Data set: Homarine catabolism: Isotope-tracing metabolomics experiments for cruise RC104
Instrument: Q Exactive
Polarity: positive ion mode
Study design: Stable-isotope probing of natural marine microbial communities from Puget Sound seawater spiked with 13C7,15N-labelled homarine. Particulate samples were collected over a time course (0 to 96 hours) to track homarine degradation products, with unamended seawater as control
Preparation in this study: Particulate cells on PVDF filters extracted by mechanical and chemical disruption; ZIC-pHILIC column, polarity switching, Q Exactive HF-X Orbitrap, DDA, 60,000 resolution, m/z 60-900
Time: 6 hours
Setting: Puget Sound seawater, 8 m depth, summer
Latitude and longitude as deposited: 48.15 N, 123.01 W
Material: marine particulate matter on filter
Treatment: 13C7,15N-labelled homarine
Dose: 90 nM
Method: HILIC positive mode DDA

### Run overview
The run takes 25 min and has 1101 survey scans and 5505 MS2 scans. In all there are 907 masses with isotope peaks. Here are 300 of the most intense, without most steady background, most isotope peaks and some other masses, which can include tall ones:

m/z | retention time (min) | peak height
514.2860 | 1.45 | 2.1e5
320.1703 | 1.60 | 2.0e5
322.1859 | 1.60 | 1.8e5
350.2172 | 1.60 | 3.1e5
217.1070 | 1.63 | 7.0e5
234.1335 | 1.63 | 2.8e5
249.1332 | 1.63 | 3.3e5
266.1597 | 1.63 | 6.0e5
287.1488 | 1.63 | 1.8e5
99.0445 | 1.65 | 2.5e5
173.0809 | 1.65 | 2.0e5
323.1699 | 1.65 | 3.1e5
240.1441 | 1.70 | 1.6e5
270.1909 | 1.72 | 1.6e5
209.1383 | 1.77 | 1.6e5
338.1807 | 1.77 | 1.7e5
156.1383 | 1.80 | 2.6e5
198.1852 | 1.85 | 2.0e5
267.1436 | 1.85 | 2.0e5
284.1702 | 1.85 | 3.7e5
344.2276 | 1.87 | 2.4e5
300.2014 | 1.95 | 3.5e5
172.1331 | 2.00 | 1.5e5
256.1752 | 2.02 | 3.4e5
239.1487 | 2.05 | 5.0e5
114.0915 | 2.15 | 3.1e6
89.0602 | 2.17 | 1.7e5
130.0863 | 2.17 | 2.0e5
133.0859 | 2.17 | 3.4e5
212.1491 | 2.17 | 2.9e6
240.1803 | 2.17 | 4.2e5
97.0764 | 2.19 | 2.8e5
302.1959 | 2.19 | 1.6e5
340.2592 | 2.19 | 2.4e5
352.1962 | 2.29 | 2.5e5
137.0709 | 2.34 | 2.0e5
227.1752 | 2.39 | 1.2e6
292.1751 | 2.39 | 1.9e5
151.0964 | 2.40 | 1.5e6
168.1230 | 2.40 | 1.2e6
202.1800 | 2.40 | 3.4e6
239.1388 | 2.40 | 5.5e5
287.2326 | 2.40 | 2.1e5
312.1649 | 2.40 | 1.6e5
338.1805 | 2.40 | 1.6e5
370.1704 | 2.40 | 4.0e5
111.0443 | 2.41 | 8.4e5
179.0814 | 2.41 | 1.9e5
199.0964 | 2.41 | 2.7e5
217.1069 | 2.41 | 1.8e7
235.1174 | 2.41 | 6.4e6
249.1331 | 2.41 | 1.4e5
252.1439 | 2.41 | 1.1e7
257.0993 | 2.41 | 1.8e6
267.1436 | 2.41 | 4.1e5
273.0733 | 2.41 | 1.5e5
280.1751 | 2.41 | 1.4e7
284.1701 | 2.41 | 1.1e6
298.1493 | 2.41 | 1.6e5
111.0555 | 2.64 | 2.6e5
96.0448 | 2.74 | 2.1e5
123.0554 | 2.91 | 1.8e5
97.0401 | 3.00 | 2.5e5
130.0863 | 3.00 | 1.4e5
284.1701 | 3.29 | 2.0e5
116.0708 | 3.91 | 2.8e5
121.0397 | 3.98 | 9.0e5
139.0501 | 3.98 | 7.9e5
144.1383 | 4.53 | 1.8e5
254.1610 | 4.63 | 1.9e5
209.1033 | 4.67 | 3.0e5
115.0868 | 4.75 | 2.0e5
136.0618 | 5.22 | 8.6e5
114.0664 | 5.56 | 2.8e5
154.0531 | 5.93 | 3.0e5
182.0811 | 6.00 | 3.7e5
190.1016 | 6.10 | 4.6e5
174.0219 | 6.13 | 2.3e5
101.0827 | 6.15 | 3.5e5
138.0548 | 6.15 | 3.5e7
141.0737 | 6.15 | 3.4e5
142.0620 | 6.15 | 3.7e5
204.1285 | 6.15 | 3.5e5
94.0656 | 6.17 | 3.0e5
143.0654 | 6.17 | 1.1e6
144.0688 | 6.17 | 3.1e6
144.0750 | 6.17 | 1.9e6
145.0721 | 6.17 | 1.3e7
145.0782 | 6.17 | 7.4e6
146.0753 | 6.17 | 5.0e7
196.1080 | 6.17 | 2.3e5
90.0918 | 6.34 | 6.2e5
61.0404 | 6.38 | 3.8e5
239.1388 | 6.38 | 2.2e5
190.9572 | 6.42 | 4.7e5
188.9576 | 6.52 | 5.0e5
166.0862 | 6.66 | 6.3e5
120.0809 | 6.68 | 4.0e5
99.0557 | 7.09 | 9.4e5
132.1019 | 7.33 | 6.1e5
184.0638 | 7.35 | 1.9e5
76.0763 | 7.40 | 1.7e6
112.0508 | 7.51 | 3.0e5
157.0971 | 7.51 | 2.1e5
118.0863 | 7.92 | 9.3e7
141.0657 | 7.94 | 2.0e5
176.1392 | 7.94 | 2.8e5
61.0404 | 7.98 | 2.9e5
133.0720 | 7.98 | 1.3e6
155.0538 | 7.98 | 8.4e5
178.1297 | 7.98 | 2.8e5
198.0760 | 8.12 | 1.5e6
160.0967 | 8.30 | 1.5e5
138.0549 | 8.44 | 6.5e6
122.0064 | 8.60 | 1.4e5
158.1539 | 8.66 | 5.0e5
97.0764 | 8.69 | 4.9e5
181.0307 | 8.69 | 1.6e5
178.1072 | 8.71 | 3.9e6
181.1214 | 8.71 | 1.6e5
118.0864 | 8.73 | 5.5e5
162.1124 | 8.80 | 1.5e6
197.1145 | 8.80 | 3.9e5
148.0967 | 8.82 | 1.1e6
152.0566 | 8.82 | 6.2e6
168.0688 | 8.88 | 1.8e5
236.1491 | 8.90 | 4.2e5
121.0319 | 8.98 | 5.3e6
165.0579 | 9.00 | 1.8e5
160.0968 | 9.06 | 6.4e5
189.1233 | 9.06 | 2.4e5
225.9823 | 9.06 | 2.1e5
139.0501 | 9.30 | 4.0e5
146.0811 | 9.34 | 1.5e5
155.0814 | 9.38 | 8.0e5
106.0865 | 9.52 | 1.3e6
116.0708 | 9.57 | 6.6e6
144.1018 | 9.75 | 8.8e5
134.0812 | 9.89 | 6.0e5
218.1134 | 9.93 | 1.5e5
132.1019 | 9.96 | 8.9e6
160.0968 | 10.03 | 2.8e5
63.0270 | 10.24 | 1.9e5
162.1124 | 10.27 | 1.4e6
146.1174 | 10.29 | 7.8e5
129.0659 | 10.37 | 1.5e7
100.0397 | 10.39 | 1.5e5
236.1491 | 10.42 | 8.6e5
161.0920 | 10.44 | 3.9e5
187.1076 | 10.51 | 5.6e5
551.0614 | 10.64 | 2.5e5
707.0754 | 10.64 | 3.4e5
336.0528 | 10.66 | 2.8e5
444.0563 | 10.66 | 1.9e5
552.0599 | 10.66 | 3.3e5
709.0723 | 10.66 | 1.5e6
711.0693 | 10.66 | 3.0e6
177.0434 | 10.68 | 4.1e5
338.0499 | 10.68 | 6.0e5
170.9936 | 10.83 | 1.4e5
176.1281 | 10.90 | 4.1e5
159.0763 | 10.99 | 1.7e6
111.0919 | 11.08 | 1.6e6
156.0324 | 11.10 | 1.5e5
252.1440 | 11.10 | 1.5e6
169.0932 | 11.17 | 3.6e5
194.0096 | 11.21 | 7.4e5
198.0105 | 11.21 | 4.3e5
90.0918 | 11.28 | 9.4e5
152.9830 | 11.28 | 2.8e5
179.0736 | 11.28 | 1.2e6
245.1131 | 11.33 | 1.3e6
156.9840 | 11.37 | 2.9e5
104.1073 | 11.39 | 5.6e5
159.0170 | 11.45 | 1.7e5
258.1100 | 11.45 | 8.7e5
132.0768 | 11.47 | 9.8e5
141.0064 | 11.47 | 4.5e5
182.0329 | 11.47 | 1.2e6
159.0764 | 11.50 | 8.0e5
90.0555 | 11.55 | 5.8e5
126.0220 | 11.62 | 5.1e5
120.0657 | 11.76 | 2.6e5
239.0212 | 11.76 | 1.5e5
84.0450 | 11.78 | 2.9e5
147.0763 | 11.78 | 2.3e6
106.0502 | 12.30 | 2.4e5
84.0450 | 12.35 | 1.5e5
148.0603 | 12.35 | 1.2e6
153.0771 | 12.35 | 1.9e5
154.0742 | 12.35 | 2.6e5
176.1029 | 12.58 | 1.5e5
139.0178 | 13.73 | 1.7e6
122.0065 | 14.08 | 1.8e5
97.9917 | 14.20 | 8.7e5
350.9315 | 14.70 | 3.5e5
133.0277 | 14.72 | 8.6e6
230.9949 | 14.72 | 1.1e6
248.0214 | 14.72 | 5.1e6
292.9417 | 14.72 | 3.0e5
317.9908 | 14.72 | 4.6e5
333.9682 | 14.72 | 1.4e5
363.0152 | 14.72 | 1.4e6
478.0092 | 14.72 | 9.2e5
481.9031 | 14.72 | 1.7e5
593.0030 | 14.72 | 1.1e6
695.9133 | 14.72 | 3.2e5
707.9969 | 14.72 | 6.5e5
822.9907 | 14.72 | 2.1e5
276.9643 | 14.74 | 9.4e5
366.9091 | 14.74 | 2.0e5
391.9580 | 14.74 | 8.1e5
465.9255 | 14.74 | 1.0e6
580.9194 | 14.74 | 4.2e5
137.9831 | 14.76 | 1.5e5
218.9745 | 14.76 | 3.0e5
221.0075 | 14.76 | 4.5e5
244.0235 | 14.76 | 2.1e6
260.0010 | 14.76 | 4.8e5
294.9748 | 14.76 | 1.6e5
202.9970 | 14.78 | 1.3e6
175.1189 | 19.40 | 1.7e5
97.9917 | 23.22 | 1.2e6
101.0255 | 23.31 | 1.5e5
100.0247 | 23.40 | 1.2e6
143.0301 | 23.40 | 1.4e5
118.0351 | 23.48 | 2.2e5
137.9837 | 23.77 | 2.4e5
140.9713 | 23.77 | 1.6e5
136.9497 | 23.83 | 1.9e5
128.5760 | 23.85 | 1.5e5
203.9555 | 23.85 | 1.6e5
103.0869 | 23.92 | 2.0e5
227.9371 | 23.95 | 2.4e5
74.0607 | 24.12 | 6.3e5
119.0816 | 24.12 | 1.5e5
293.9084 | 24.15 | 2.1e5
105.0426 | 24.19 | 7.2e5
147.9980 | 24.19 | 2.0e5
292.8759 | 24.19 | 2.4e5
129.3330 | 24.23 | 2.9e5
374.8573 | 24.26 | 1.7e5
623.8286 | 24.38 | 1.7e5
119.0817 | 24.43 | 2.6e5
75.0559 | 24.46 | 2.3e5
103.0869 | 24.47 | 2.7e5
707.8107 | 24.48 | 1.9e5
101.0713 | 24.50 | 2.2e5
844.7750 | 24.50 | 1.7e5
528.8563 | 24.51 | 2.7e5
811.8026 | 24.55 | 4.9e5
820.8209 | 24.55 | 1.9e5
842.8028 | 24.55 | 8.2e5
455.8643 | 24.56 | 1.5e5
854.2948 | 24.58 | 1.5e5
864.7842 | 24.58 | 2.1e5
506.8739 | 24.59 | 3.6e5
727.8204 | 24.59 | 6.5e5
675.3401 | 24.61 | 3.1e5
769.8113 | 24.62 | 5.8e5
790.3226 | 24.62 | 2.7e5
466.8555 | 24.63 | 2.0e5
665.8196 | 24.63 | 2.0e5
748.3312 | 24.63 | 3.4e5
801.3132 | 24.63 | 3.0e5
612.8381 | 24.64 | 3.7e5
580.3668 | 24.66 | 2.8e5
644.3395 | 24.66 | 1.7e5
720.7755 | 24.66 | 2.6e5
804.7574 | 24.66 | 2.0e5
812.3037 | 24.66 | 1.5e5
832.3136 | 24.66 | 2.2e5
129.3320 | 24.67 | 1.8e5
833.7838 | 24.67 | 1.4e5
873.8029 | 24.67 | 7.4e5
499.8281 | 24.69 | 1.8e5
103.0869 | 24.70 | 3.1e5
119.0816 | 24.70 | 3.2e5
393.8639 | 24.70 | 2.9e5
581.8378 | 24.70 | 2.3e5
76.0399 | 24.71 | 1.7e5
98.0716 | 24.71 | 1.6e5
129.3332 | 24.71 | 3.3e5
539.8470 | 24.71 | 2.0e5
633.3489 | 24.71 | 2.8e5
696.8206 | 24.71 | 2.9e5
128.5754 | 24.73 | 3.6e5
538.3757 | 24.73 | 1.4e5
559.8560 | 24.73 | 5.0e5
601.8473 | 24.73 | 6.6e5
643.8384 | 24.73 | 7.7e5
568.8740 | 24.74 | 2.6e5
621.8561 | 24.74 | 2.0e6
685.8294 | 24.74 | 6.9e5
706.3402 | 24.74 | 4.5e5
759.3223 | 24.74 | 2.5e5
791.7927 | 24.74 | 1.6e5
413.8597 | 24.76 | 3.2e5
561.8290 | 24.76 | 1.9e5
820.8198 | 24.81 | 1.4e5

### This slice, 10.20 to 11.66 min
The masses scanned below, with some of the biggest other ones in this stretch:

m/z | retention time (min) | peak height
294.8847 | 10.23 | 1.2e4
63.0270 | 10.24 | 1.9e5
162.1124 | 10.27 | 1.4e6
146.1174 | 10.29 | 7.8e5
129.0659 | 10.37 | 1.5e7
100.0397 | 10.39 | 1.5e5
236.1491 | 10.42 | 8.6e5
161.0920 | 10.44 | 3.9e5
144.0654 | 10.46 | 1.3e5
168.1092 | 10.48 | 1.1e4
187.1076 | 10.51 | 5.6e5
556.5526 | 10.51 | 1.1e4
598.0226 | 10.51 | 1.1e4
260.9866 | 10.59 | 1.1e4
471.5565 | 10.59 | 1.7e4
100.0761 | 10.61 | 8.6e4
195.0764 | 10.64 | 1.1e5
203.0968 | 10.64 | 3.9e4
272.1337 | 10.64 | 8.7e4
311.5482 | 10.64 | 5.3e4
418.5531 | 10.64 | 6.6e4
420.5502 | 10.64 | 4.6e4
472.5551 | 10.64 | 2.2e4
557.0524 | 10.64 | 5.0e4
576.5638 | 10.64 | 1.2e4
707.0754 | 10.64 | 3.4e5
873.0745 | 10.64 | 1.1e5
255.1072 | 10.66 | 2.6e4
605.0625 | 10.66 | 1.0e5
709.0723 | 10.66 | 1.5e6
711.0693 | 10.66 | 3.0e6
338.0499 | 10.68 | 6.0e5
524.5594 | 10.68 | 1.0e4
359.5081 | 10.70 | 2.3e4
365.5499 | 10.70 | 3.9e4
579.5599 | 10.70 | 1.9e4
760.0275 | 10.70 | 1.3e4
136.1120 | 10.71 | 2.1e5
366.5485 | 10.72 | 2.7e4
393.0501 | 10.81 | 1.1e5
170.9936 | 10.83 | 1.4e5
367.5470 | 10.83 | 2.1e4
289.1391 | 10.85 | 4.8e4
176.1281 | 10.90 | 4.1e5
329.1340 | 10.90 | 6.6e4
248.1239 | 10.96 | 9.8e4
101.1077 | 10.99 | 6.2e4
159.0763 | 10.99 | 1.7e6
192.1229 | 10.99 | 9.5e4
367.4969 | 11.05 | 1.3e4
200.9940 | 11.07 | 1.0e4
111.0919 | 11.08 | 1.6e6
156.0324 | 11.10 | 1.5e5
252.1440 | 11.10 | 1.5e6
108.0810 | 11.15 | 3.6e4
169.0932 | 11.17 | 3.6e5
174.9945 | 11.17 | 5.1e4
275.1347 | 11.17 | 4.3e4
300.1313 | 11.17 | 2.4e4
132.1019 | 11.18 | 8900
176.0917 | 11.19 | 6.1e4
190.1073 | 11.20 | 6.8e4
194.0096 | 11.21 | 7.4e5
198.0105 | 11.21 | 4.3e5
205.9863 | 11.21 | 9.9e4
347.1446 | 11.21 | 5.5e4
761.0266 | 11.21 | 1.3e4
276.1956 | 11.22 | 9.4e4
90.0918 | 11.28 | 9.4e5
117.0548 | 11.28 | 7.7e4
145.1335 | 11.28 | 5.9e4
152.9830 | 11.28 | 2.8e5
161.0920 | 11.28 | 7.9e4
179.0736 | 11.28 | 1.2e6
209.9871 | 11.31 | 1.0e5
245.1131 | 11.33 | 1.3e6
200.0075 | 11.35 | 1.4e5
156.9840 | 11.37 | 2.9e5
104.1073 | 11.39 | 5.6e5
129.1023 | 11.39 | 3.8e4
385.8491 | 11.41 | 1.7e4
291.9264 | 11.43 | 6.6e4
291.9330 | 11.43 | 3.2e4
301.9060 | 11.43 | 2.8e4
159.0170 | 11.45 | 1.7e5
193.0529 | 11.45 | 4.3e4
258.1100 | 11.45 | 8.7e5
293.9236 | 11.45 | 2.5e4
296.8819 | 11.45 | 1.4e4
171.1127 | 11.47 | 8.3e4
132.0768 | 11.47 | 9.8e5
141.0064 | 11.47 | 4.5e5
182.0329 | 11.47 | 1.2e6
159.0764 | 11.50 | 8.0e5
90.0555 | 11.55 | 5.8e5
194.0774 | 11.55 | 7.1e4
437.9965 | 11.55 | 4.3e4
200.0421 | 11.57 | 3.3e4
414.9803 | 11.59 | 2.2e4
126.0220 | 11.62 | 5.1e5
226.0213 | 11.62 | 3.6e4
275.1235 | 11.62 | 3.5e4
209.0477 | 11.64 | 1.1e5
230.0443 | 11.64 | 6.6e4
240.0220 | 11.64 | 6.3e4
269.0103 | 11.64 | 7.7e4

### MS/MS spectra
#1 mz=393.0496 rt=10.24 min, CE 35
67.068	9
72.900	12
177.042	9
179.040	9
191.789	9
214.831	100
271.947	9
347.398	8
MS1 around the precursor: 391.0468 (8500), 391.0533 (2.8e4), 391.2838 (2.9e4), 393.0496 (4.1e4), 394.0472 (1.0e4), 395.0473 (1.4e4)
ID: Reads as inorganic or metal-containing ion. (p = 0.65)

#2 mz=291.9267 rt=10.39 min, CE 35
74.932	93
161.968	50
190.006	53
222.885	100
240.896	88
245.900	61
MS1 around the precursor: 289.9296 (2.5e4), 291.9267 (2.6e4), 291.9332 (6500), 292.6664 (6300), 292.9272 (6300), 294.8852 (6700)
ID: Reads as inorganic or metal-containing ion. (p = 0.65)

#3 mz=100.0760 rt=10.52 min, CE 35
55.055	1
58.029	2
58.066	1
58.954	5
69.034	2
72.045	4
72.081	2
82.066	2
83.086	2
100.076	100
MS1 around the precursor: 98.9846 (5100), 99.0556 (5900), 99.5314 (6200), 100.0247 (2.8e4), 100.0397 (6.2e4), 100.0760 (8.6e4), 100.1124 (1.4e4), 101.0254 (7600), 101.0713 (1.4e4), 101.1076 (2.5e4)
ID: Ion formula C5H10NO+; adduct and structure open. (p = 0.94) The spectrum may be mixed.
Annotated peaks: 55.055 = C4H7+ (CH3NO lost); 58.029 = C2H4NO+ (C3H6 lost); 58.066 = C3H8N+ (C2H2O lost); 69.034 = C4H5O+ (CH5N lost); 72.045 = C3H6NO+ (C2H4 lost); 72.081 = C4H10N+ (CO lost); 82.066 = C5H8N+ (H2O lost); 100.076 = precursor

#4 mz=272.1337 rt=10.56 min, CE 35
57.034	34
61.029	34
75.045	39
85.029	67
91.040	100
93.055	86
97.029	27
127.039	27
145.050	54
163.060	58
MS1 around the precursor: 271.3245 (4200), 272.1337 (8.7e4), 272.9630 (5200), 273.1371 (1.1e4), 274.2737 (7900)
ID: Ion formula C9H22NO8+; adduct and structure open. (p = 1.00).
Annotated peaks: 57.034 = C3H5O+; 61.029 = C2H5O2+; 75.045 = C3H7O2+; 85.029 = C4H5O2+; 91.040 = C3H7O3+; 93.055 = C3H9O3+; 97.029 = C5H5O2+; 127.039 = C6H7O3+; 145.050 = C6H9O4+; 163.060 = C6H11O5+

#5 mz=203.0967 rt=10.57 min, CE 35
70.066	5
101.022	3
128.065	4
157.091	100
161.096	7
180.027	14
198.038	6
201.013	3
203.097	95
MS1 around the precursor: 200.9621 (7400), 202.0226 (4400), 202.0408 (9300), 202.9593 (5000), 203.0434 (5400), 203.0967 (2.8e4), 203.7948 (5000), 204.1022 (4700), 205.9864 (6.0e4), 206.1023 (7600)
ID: Precursor loses CH2O2 to 157.091. By mass alone: 70.066 C4H8N+.

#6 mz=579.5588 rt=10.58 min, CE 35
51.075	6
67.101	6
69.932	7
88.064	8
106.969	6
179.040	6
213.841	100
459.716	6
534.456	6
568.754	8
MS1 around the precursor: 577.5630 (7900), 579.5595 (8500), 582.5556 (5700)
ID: Reads as inorganic or metal-containing ion. (p = 0.65)

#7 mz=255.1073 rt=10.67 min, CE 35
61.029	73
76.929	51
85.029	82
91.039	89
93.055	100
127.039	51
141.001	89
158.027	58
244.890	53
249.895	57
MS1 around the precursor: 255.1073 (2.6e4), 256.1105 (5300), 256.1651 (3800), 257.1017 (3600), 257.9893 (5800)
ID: Ion C9H19O8+, likely [M+H]+ of C9H18O8; structure open. (p = 0.97). Likely class: Glycerolipids.
Structure candidates for C9H18O8 [M+H]+, most likely first: 0.45 OCC(O)COC1OC(CO)C(O)C(O)C1O; 0.29 2-(alpha-galactosyl)glycerol, OCC(CO)OC1OC(CO)C(O)C(O)C1O; 0.05 OCC(CO)OC1(O)COC(CO)C(O)C1O; 0.21 something else
Annotated peaks: 61.029 = C2H5O2+; 85.029 = C4H5O2+; 91.039 = C3H7O3+; 93.055 = C3H9O3+; 127.039 = C6H7O3+

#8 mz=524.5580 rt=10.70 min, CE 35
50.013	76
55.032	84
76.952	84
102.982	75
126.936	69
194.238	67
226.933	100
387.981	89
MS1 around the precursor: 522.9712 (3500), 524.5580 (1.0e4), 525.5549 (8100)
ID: Reads as inorganic or metal-containing ion. (p = 0.65)

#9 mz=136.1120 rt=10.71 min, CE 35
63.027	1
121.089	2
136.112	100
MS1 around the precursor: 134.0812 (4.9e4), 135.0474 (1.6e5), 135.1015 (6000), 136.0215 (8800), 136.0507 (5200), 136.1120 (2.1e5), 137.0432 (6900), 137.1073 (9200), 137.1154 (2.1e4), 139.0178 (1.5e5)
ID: Ion formula C9H14N+; adduct and structure open. A better scan would help confirm this. (p = 0.98).
Annotated peaks: 121.089 = C8H11N+•; 136.112 = precursor

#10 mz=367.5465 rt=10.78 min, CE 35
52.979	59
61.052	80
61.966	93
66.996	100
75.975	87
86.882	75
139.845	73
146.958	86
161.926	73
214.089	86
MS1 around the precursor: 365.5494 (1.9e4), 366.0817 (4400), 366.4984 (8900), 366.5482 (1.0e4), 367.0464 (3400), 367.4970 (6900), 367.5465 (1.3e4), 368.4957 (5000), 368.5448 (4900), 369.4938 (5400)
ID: Reads as inorganic or metal-containing ion. (p = 0.65)

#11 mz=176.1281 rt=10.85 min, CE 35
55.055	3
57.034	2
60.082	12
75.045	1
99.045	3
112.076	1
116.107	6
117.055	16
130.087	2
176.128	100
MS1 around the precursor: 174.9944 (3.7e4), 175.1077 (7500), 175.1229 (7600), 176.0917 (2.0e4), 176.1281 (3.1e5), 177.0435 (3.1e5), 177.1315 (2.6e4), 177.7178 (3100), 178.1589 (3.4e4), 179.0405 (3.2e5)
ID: Ion formula C8H18NO3+; adduct and structure open. (p = 1.00).
Annotated peaks: 55.055 = C4H7+; 57.034 = C3H5O+; 60.082 = C3H10N+; 75.045 = C3H7O2+; 99.045 = C5H7O2+; 112.076 = C6H10NO+; 116.107 = C6H14NO+ (C2H4O2 lost); 117.055 = C5H9O3+ (C3H9N lost); 130.087 = C6H12NO2+ (C2H6O lost); 176.128 = precursor

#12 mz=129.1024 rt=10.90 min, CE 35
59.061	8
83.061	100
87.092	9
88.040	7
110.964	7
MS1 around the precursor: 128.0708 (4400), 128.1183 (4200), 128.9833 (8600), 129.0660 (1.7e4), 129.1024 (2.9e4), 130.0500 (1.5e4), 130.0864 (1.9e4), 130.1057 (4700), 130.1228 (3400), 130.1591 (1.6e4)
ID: Best ion formula, uncertain: C6H13N2O+. (p = 0.83).
Annotated peaks: 59.061 = C2H7N2+ (C4H6O lost); 83.061 = C4H7N2+ (C2H6O lost); 87.092 = C4H11N2+ (C2H2O lost)

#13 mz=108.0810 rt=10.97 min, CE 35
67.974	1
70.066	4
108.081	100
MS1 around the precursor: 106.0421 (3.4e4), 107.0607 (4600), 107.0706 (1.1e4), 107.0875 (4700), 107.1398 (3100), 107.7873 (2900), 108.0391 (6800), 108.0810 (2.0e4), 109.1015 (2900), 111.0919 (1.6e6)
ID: Best ion formula, uncertain: C7H10N+. A better scan would help confirm this. (p = 0.84).
Structure candidates for C7H9N [M+H]+, most likely first: 0.29 4-methyl-1-azacyclohepta-1,2,6-triene, CC1C=C=NC=CC1; 0.07 1-methyl-1-azacyclohepta-4,5,6-triene, CN1C=C=C=CCC1; 0.06 1,4-dihydroazocine, C1=CCC=CNC=C1; 0.58 something else
Annotated peaks: 70.066 = C4H8N+ (C3H2 lost); 108.081 = precursor

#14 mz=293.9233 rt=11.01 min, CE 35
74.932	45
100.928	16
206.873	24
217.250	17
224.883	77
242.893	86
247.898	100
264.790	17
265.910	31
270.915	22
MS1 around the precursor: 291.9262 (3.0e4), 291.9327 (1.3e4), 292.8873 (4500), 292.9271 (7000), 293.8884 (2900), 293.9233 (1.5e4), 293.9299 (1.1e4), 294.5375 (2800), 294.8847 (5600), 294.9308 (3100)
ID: Reads as inorganic or metal-containing ion. (p = 0.80)

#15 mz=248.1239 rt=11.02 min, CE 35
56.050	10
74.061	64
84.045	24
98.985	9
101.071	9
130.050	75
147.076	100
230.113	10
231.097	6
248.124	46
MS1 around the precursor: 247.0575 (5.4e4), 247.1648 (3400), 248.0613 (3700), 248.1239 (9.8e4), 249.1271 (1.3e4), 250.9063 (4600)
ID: Tentatively H-thr-gln-oh, CC(O)C(N)C(=O)NC(CCC(N)=O)C(=O)O or a related isomer (C9H17N3O5, [M+H]+). (p = 0.55). Likely class: Carboxylic acids and derivatives.
Annotated peaks: 56.050 = C3H6N+; 74.061 = C3H8NO+; 84.045 = C4H6NO+; 101.071 = C4H9N2O+; 130.050 = C5H8NO3+; 147.076 = C5H11N2O3+; 230.113 = C9H16N3O4+ (H2O lost); 231.097 = C9H15N2O5+ (NH3 lost); 248.124 = precursor

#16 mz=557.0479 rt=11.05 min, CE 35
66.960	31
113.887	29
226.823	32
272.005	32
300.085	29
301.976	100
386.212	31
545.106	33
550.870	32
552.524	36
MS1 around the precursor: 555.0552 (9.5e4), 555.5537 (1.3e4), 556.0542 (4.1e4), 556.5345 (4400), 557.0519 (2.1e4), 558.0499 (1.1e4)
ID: Reads as inorganic or metal-containing ion. (p = 0.65)

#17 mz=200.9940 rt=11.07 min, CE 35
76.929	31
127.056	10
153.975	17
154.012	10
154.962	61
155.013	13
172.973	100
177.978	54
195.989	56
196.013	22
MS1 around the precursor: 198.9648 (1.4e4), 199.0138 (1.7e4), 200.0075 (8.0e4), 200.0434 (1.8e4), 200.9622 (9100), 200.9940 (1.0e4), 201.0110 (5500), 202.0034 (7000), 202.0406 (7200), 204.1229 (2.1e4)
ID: Reads as inorganic or metal-containing ion. (p = 0.80) The spectrum may be mixed.

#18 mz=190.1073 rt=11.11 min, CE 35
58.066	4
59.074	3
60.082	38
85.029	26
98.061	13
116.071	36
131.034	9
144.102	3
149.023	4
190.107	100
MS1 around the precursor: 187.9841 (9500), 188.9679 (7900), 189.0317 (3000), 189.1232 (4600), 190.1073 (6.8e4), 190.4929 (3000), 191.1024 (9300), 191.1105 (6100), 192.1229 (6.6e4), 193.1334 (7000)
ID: Ion formula C8H16NO4+; adduct and structure open. (p = 0.99).
Annotated peaks: 58.066 = C3H8N+; 60.082 = C3H10N+; 85.029 = C4H5O2+; 98.061 = C5H8NO+ (C3H8O3 lost); 116.071 = C5H10NO2+ (C3H6O2 lost); 131.034 = C5H7O4+ (C3H9N lost); 144.102 = C7H14NO2+ (CH2O2 lost); 190.107 = precursor

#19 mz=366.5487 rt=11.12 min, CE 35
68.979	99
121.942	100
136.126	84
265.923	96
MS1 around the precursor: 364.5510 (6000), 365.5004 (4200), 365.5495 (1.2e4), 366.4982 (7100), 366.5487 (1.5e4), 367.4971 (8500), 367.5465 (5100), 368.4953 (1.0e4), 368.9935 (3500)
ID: Reads as inorganic or metal-containing ion. (p = 0.65)

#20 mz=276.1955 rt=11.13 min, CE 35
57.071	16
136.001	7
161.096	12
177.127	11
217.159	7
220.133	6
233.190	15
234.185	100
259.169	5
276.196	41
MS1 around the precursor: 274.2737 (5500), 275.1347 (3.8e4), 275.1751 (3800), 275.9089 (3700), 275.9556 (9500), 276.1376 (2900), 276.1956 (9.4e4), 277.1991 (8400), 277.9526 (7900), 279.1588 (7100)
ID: Ion formula C17H26NO2+; adduct and structure open. (p = 0.93).
Structure candidates for C17H25NO2 [M+H]+, most likely first: 0.10 CC(C)(C)c1cc(C2CC(=O)N2)cc(C(C)(C)C)c1O (in silico); 0.03 3-(3,5-ditert-butyl-2-hydroxyphenyl)prop-2-enamide, CC(C)(C)c1cc(C=CC(N)=O)c(O)c(C(C)(C)C)c1; 0.87 something else
Annotated peaks: 57.071 = C4H9+; 161.096 = C11H13O+; 177.127 = C12H17O+ (C5H9NO lost); 217.159 = C15H21O+ (C2H5NO lost); 233.190 = C16H25O+ (HNCO lost); 234.185 = C15H24NO+ (C2H2O lost); 259.169 = C17H23O2+ (NH3 lost); 276.196 = precursor

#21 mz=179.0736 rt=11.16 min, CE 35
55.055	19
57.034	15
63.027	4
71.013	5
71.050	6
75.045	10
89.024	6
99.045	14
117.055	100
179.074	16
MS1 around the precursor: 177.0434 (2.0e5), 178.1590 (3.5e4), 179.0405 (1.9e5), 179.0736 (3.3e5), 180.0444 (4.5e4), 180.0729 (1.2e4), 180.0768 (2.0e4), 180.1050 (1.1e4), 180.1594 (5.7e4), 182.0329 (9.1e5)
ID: Level 2: C7H14O3S | [M+H]+ | C[S+](C)CCC(O)CC(=O)[O-].
Annotated peaks: 55.055 = C4H7+; 57.034 = C3H5O+; 63.027 = C2H7S+; 71.013 = C3H3O2+; 71.050 = C4H7O+; 75.045 = C3H7O2+; 89.024 = C3H5O3+ (C4H10S lost); 99.045 = C5H7O2+; 117.055 = C5H9O3+ (C2H6S lost); 179.074 = precursor

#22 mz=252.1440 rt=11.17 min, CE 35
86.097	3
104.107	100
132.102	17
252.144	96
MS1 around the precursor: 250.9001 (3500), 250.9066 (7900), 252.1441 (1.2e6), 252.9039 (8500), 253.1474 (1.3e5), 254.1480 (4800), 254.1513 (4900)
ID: Best ion formula, uncertain: C10H22NO6+. (p = 0.80).
Annotated peaks: 104.107 = C5H14NO+; 132.102 = C6H14NO2+; 252.144 = precursor

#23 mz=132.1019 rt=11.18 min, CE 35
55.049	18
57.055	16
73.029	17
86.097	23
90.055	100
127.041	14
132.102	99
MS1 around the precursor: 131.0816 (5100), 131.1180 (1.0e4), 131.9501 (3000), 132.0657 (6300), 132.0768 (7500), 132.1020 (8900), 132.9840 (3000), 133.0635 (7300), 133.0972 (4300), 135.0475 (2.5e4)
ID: Ion C6H14NO2+, likely [M+H]+ of C6H13NO2; structure open. (p = 0.93). Likely class: Carboxylic acids and derivatives.
Annotated peaks: 73.029 = C3H5O2+ (C3H9N lost); 86.097 = C5H12N+ (CH2O2 lost); 90.055 = C3H8NO2+ (C3H6 lost); 132.102 = precursor

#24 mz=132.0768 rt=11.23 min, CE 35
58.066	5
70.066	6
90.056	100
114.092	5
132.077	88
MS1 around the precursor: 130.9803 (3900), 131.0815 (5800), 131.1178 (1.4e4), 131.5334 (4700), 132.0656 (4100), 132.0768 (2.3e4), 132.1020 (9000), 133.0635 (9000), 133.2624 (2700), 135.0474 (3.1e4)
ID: Ion C4H10N3O2+, likely [M+H]+ of C4H9N3O2; structure open. (p = 0.92). Likely class: Carboxylic acids and derivatives.
Structure candidates for C4H9N3O2 [M+H]+, most likely first: 0.48 Creatine, CN(CC(=O)O)C(=N)N; 0.52 something else
Annotated peaks: 58.066 = C3H8N+ (CH2N2O2 lost); 90.056 = C3H8NO2+ (CH2N2 lost); 132.077 = precursor

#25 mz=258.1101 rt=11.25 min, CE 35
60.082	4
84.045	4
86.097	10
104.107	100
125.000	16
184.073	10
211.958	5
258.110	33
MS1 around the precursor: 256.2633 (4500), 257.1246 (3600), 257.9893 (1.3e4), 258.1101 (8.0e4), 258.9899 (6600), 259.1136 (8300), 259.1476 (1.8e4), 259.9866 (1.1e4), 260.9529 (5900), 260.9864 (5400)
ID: C8H21NO6P, seen as [M]+. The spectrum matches Glycero-3-phosphocholine, C[N+](C)(C)CCOP(=O)(O)OCC(O)CO (MSI level 2). (Lipids and lipid-like molecules / Glycerophospholipids).
Annotated peaks: 60.082 = C3H10N+; 86.097 = C5H12N+; 104.107 = C5H14NO+; 125.000 = C2H6O4P+; 184.073 = C5H15NO4P+ (C3H6O2 lost); 258.110 = precursor

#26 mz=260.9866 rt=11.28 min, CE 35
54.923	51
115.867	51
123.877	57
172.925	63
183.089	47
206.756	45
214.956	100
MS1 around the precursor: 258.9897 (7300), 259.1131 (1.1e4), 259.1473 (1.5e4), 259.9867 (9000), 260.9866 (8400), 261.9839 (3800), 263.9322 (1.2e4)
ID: Reads as inorganic or metal-containing ion. (p = 0.65)

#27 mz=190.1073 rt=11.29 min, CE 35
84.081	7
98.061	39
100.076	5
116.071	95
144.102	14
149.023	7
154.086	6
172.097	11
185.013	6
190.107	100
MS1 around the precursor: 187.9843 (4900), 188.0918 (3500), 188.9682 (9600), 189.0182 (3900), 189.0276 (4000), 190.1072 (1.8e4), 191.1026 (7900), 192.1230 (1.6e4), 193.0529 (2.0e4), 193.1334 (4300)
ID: Ion formula C8H16NO4+; adduct and structure open. (p = 1.00). Likely class: Carboxylic acids and derivatives.
Annotated peaks: 84.081 = C5H10N+; 98.061 = C5H8NO+ (C3H8O3 lost); 100.076 = C5H10NO+ (C3H6O3 lost); 116.071 = C5H10NO2+ (C3H6O2 lost); 144.102 = C7H14NO2+ (CH2O2 lost); 154.086 = C8H12NO2+ (2 H2O lost); 172.097 = C8H14NO3+ (H2O lost); 190.107 = precursor

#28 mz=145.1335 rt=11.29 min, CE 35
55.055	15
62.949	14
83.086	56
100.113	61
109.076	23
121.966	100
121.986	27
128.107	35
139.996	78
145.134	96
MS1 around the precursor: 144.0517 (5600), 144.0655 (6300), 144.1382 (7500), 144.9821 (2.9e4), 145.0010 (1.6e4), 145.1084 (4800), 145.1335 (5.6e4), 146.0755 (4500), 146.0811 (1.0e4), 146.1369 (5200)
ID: Ion C7H17N2O+, likely [M+H]+ of C7H16N2O; structure open. The spectrum may be mixed.

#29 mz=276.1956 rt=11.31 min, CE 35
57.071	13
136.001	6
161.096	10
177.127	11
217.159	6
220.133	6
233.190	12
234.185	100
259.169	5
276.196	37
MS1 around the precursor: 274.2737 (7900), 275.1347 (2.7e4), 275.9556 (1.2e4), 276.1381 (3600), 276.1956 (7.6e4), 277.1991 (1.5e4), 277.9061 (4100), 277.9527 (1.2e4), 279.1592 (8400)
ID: Ion formula C17H26NO2+; adduct and structure open. (p = 0.93).
Structure candidates for C17H25NO2 [M+H]+, most likely first: 0.10 CC(C)(C)c1cc(C2CC(=O)N2)cc(C(C)(C)C)c1O (in silico); 0.03 3-(3,5-ditert-butyl-2-hydroxyphenyl)prop-2-enamide, CC(C)(C)c1cc(C=CC(N)=O)c(O)c(C(C)(C)C)c1; 0.87 something else
Annotated peaks: 57.071 = C4H9+; 161.096 = C11H13O+; 177.127 = C12H17O+ (C5H9NO lost); 217.159 = C15H21O+ (C2H5NO lost); 220.133 = C13H18NO2+ (C4H8 lost); 233.190 = C16H25O+ (HNCO lost); 234.185 = C15H24NO+ (C2H2O lost); 259.169 = C17H23O2+ (NH3 lost); 276.196 = precursor

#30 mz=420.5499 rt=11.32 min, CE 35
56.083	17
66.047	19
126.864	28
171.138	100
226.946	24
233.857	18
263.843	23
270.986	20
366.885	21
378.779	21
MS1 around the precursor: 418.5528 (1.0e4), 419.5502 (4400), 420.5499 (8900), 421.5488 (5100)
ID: Reads as inorganic or metal-containing ion. (p = 0.65)

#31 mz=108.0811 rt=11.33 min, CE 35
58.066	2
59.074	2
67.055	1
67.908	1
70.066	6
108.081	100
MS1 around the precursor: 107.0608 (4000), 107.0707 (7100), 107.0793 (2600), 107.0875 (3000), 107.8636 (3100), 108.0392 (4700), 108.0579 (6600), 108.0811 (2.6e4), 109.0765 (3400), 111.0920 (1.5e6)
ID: Best ion formula, uncertain: C7H10N+. (p = 0.81).
Structure candidates, most likely first: 0.28 1-azabicyclo[3.2.1]octa-2,5-diene, C1=CN2CC=C(C1)C2 as [M+H]+; 0.07 2-Ethyl-4,5-dimethyloxazole, CCc1nc(C)c(C)o1 as [M+H-H2O]+; 0.03 2-methyl-1-azacyclohept-6-en-3-yne, CC1C#CCC=CN1 as [M+H]+; 0.62 something else
Annotated peaks: 58.066 = C3H8N+ (C4H2 lost); 67.055 = C5H7+ (C2H3N lost); 70.066 = C4H8N+ (C3H2 lost); 108.081 = precursor

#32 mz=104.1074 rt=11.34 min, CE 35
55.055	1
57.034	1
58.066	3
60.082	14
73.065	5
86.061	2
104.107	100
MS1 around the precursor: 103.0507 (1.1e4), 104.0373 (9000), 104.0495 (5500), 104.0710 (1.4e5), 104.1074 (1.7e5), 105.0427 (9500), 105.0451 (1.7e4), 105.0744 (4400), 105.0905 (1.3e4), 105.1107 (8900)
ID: Comes out with scan 25, which has this ion among its fragments, so it may be a piece formed before the scan. Without that clue: [M]+ of C5H14NO; probably Choline, C[N+](C)(C)CCO or a near isomer. (p = 0.81). Likely class: Organonitrogen compounds.
Structure candidates for C5H14NO [M]+, most likely first: 0.43 Choline, C[N+](C)(C)CCO; 0.57 something else
Annotated peaks: 55.055 = C4H7+; 57.034 = C3H5O+; 58.066 = C3H8N+ (C2H6O lost); 60.082 = C3H10N+ (C2H4O lost); 73.065 = C4H9O+ (CH5N lost); 104.107 = precursor

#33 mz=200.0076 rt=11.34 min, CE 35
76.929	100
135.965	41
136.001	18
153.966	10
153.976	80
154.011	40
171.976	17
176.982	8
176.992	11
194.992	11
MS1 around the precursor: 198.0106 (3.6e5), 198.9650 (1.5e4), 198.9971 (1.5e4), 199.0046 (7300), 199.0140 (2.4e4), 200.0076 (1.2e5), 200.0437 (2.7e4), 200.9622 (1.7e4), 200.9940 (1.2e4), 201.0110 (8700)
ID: Reads as inorganic or metal-containing ion. (p = 0.80)

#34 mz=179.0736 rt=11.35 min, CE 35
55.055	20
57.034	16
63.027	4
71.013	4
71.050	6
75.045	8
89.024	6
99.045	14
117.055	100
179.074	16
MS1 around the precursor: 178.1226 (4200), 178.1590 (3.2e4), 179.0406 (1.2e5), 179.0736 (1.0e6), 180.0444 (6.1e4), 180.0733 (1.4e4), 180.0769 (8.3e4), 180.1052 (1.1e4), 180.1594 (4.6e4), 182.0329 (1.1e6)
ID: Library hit: C(CC(O)CC(=O)[O-])[S+](C)C; C7H14O3S; [M+H]+. Belongs to Organic acids and derivatives / Hydroxy acids and derivatives.
Annotated peaks: 55.055 = C4H7+; 57.034 = C3H5O+; 63.027 = C2H7S+; 71.013 = C3H3O2+; 71.050 = C4H7O+; 75.045 = C3H7O2+; 89.024 = C3H5O3+ (C4H10S lost); 99.045 = C5H7O2+; 117.055 = C5H9O3+ (C2H6S lost); 179.074 = precursor

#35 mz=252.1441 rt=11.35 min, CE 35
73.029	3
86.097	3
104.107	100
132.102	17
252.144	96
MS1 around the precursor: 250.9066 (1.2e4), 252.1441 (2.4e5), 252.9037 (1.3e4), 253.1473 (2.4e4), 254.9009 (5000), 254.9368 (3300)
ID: Best ion formula, uncertain: C10H22NO6+. (p = 0.80).
Annotated peaks: 104.107 = C5H14NO+; 132.102 = C6H14NO2+; 252.144 = precursor

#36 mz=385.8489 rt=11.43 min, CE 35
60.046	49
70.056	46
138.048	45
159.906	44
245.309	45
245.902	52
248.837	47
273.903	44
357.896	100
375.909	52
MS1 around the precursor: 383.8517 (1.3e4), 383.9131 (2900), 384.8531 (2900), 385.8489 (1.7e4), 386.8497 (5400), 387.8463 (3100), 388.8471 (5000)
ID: Reads as inorganic or metal-containing ion. (p = 0.65)

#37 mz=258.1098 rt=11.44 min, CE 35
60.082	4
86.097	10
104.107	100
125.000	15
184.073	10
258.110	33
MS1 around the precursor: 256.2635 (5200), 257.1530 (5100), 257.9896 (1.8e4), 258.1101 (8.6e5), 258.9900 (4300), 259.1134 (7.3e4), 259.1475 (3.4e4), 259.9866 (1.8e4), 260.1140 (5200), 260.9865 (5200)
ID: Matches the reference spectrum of Glycero-3-phosphocholine. Formula C8H21NO6P, ion [M]+, structure C[N+](C)(C)CCOP(=O)(O)OCC(O)CO.
Annotated peaks: 60.082 = C3H10N+; 86.097 = C5H12N+; 104.107 = C5H14NO+; 125.000 = C2H6O4P+; 184.073 = C5H15NO4P+ (C3H6O2 lost); 258.110 = precursor

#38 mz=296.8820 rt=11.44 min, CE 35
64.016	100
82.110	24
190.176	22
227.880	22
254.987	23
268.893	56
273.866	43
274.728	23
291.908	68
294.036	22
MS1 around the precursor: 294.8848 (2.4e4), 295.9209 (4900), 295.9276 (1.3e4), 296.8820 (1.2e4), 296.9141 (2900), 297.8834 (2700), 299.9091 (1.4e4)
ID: Reads as inorganic or metal-containing ion. (p = 0.80)

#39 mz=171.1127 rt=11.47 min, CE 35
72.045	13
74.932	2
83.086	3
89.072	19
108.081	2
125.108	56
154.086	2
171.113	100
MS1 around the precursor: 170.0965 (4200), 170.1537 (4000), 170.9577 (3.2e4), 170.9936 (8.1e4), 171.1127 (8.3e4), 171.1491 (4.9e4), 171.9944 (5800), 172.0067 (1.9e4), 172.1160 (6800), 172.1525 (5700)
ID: Ion formula C8H15N2O2+; adduct and structure open. (p = 0.99).
Annotated peaks: 72.045 = C3H6NO+ (C5H9NO lost); 83.086 = C6H11+ (C2H4N2O2 lost); 89.072 = C3H9N2O+ (C5H6O lost); 125.108 = C7H13N2+ (CH2O2 lost); 154.086 = C8H12NO2+ (NH3 lost); 171.113 = precursor

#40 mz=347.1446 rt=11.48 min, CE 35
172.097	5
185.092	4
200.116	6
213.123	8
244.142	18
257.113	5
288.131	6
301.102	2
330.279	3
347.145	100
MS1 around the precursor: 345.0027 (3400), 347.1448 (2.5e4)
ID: Ion C14H23N2O8+, likely [M+H]+ of C14H22N2O8; structure open. (p = 0.96). Likely class: Carboxylic acids and derivatives.
Structure candidates for C14H22N2O8 [M+H]+, most likely first: 0.19 Porphyra-334, COC1=C(NC(C(=O)O)C(C)O)CC(O)(CO)CC1=NCC(=O)O; 0.81 something else
Annotated peaks: 172.097 = C8H14NO3+; 185.092 = C8H13N2O3+; 213.123 = C10H17N2O3+; 257.113 = C11H17N2O5+ (C3H6O3 lost); 347.145 = precursor

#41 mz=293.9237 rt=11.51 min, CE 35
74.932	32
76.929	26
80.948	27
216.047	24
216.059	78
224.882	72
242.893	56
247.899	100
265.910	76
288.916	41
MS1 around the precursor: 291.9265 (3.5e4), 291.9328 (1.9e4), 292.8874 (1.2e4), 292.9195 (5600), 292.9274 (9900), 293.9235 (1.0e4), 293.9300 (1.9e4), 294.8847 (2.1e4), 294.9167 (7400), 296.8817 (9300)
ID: Reads as inorganic or metal-containing ion. (p = 0.80) The spectrum may be mixed.

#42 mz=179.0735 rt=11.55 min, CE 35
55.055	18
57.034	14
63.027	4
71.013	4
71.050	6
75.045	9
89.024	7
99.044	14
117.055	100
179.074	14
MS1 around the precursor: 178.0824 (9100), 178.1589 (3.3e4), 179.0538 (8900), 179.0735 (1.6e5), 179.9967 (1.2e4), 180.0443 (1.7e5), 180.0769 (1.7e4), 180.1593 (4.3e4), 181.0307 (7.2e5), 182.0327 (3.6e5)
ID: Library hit: C[S+](C)CCC(O)CC(=O)[O-]; C7H14O3S; [M+H]+.
Annotated peaks: 55.055 = C4H7+; 57.034 = C3H5O+; 63.027 = C2H7S+; 71.013 = C3H3O2+; 71.050 = C4H7O+; 75.045 = C3H7O2+; 89.024 = C3H5O3+ (C4H10S lost); 99.044 = C5H7O2+; 117.055 = C5H9O3+ (C2H6S lost); 179.074 = precursor

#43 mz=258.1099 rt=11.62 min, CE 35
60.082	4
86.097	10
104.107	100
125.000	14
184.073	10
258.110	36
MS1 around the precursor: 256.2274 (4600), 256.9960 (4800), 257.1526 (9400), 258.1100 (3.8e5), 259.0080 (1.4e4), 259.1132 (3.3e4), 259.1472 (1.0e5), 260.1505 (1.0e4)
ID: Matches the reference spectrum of Glycero-3-phosphocholine. Formula C8H21NO6P, ion [M]+, structure C[N+](C)(C)CCOP(=O)(O)OCC(O)CO. Compound class: Glycerophospholipids.
Annotated peaks: 60.082 = C3H10N+; 86.097 = C5H12N+; 104.107 = C5H14NO+; 125.000 = C2H6O4P+; 184.073 = C5H15NO4P+ (C3H6O2 lost); 258.110 = precursor

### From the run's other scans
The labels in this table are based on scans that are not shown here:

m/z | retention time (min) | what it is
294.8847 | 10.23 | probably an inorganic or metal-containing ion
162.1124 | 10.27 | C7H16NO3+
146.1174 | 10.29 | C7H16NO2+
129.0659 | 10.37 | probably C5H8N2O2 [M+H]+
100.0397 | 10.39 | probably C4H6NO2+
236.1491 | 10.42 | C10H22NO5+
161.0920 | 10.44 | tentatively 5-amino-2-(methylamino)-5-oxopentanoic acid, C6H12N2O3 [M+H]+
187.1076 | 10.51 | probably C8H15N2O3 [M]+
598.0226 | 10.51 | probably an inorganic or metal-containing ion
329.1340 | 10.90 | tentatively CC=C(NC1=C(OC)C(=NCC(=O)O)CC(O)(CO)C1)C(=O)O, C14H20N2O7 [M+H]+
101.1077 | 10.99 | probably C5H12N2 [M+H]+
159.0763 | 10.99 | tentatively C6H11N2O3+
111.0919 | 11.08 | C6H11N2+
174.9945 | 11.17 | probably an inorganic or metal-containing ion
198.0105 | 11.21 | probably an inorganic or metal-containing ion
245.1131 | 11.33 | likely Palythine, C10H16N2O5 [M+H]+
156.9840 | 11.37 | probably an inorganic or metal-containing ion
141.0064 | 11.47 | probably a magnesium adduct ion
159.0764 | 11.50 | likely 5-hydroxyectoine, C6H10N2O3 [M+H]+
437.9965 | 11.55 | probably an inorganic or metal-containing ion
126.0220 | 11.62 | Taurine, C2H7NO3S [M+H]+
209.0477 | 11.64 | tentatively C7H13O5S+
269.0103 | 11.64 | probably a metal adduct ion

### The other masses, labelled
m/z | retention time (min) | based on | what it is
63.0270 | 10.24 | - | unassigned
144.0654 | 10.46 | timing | probably [M+H-NH3]+ of the molecule that gives 161.0920 (tentatively 5-amino-2-(methylamino)-5-oxopentanoic acid)
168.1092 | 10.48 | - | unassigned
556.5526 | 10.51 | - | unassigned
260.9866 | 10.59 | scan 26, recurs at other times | probably an inorganic or metal-containing ion (perhaps background, or a peak's tail)
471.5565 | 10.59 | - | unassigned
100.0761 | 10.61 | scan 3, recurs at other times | C5H10NO+ (the spectrum may be mixed) (perhaps background, or a peak's tail)
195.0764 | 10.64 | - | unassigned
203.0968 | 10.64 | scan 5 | unassigned
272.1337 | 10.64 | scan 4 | C9H22NO8+
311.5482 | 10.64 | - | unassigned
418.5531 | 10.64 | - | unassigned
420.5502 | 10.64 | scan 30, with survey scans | probably an isotope peak of 418.5531
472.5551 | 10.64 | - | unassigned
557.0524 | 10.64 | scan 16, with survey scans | probably an isotope peak of 556.0540
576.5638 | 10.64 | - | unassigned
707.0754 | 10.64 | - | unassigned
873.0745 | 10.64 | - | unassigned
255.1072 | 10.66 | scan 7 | probably C9H18O8 [M+H]+
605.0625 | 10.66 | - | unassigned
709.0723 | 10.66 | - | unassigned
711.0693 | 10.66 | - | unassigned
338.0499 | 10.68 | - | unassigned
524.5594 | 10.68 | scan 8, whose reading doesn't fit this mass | unassigned
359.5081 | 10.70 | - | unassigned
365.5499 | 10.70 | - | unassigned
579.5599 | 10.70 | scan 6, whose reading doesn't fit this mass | unassigned
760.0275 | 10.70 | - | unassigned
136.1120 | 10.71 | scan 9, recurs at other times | probably C9H14N+ (perhaps background, or a peak's tail)
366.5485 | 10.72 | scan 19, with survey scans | probably an isotope peak of 364.5513
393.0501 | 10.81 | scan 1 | probably an inorganic or metal-containing ion
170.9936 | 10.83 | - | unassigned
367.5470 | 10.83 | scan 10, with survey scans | probably an isotope peak of 365.5499
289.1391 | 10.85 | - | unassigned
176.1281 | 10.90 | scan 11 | C8H18NO3+
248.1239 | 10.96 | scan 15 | tentatively H-thr-gln-oh or an isomer, C9H17N3O5 [M+H]+
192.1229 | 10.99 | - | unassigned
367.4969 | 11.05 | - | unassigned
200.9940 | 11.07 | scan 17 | probably an inorganic or metal-containing ion
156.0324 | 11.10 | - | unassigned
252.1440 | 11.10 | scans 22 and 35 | tentatively C10H22NO6+
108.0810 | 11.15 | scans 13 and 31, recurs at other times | tentatively C7H10N+ (perhaps background, or a peak's tail)
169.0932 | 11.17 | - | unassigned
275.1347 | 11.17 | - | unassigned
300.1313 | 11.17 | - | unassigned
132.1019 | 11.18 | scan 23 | probably C6H13NO2 [M+H]+
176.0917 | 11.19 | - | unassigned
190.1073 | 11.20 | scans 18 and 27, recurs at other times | C8H16NO4+ (perhaps background, or a peak's tail)
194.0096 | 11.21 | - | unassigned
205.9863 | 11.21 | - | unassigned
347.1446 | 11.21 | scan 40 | probably C14H22N2O8 [M+H]+
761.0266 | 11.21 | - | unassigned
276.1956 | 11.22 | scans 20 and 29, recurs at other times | C17H26NO2+ (perhaps background, or a peak's tail)
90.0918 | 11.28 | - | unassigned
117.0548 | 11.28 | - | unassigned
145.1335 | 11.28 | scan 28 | probably C7H16N2O [M+H]+ (the spectrum may be mixed)
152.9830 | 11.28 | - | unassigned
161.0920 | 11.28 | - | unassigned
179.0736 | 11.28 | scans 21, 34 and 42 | putatively C[S+](C)CCC(O)CC(=O)[O-], C7H14O3S [M+H]+
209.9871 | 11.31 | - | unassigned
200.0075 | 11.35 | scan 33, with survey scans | probably an isotope peak of 198.0105
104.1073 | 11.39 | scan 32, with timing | likely Choline or an isomer, C5H14NO [M]+, though it may just be an in-source fragment of the molecule that gives 258.1100 (putatively Glycero-3-phosphocholine)
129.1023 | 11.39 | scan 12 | tentatively C6H13N2O+
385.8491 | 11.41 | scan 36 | probably an inorganic or metal-containing ion
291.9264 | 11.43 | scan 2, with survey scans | probably an isotope peak of 289.9293
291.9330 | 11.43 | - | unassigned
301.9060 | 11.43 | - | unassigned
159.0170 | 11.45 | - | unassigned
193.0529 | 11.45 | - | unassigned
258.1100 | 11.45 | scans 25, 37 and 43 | putatively Glycero-3-phosphocholine, C8H21NO6P [M]+
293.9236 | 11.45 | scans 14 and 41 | probably an inorganic or metal-containing ion
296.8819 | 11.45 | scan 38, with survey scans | probably an isotope peak of 294.8847
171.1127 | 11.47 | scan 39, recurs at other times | C8H15N2O2+ (perhaps background, or a peak's tail)
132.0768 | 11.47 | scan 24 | probably C4H9N3O2 [M+H]+
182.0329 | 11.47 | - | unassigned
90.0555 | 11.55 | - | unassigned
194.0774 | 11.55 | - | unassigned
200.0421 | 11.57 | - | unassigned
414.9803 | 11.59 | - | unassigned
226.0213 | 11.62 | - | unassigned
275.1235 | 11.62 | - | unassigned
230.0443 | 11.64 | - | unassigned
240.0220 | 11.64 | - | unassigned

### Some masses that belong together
- At 10.44 min, 2 masses probably come from one molecule, tentatively 5-amino-2-(methylamino)-5-oxopentanoic acid (C6H12N2O3): 161.0920 [M+H]+ and 144.0654 [M+H-NH3]+.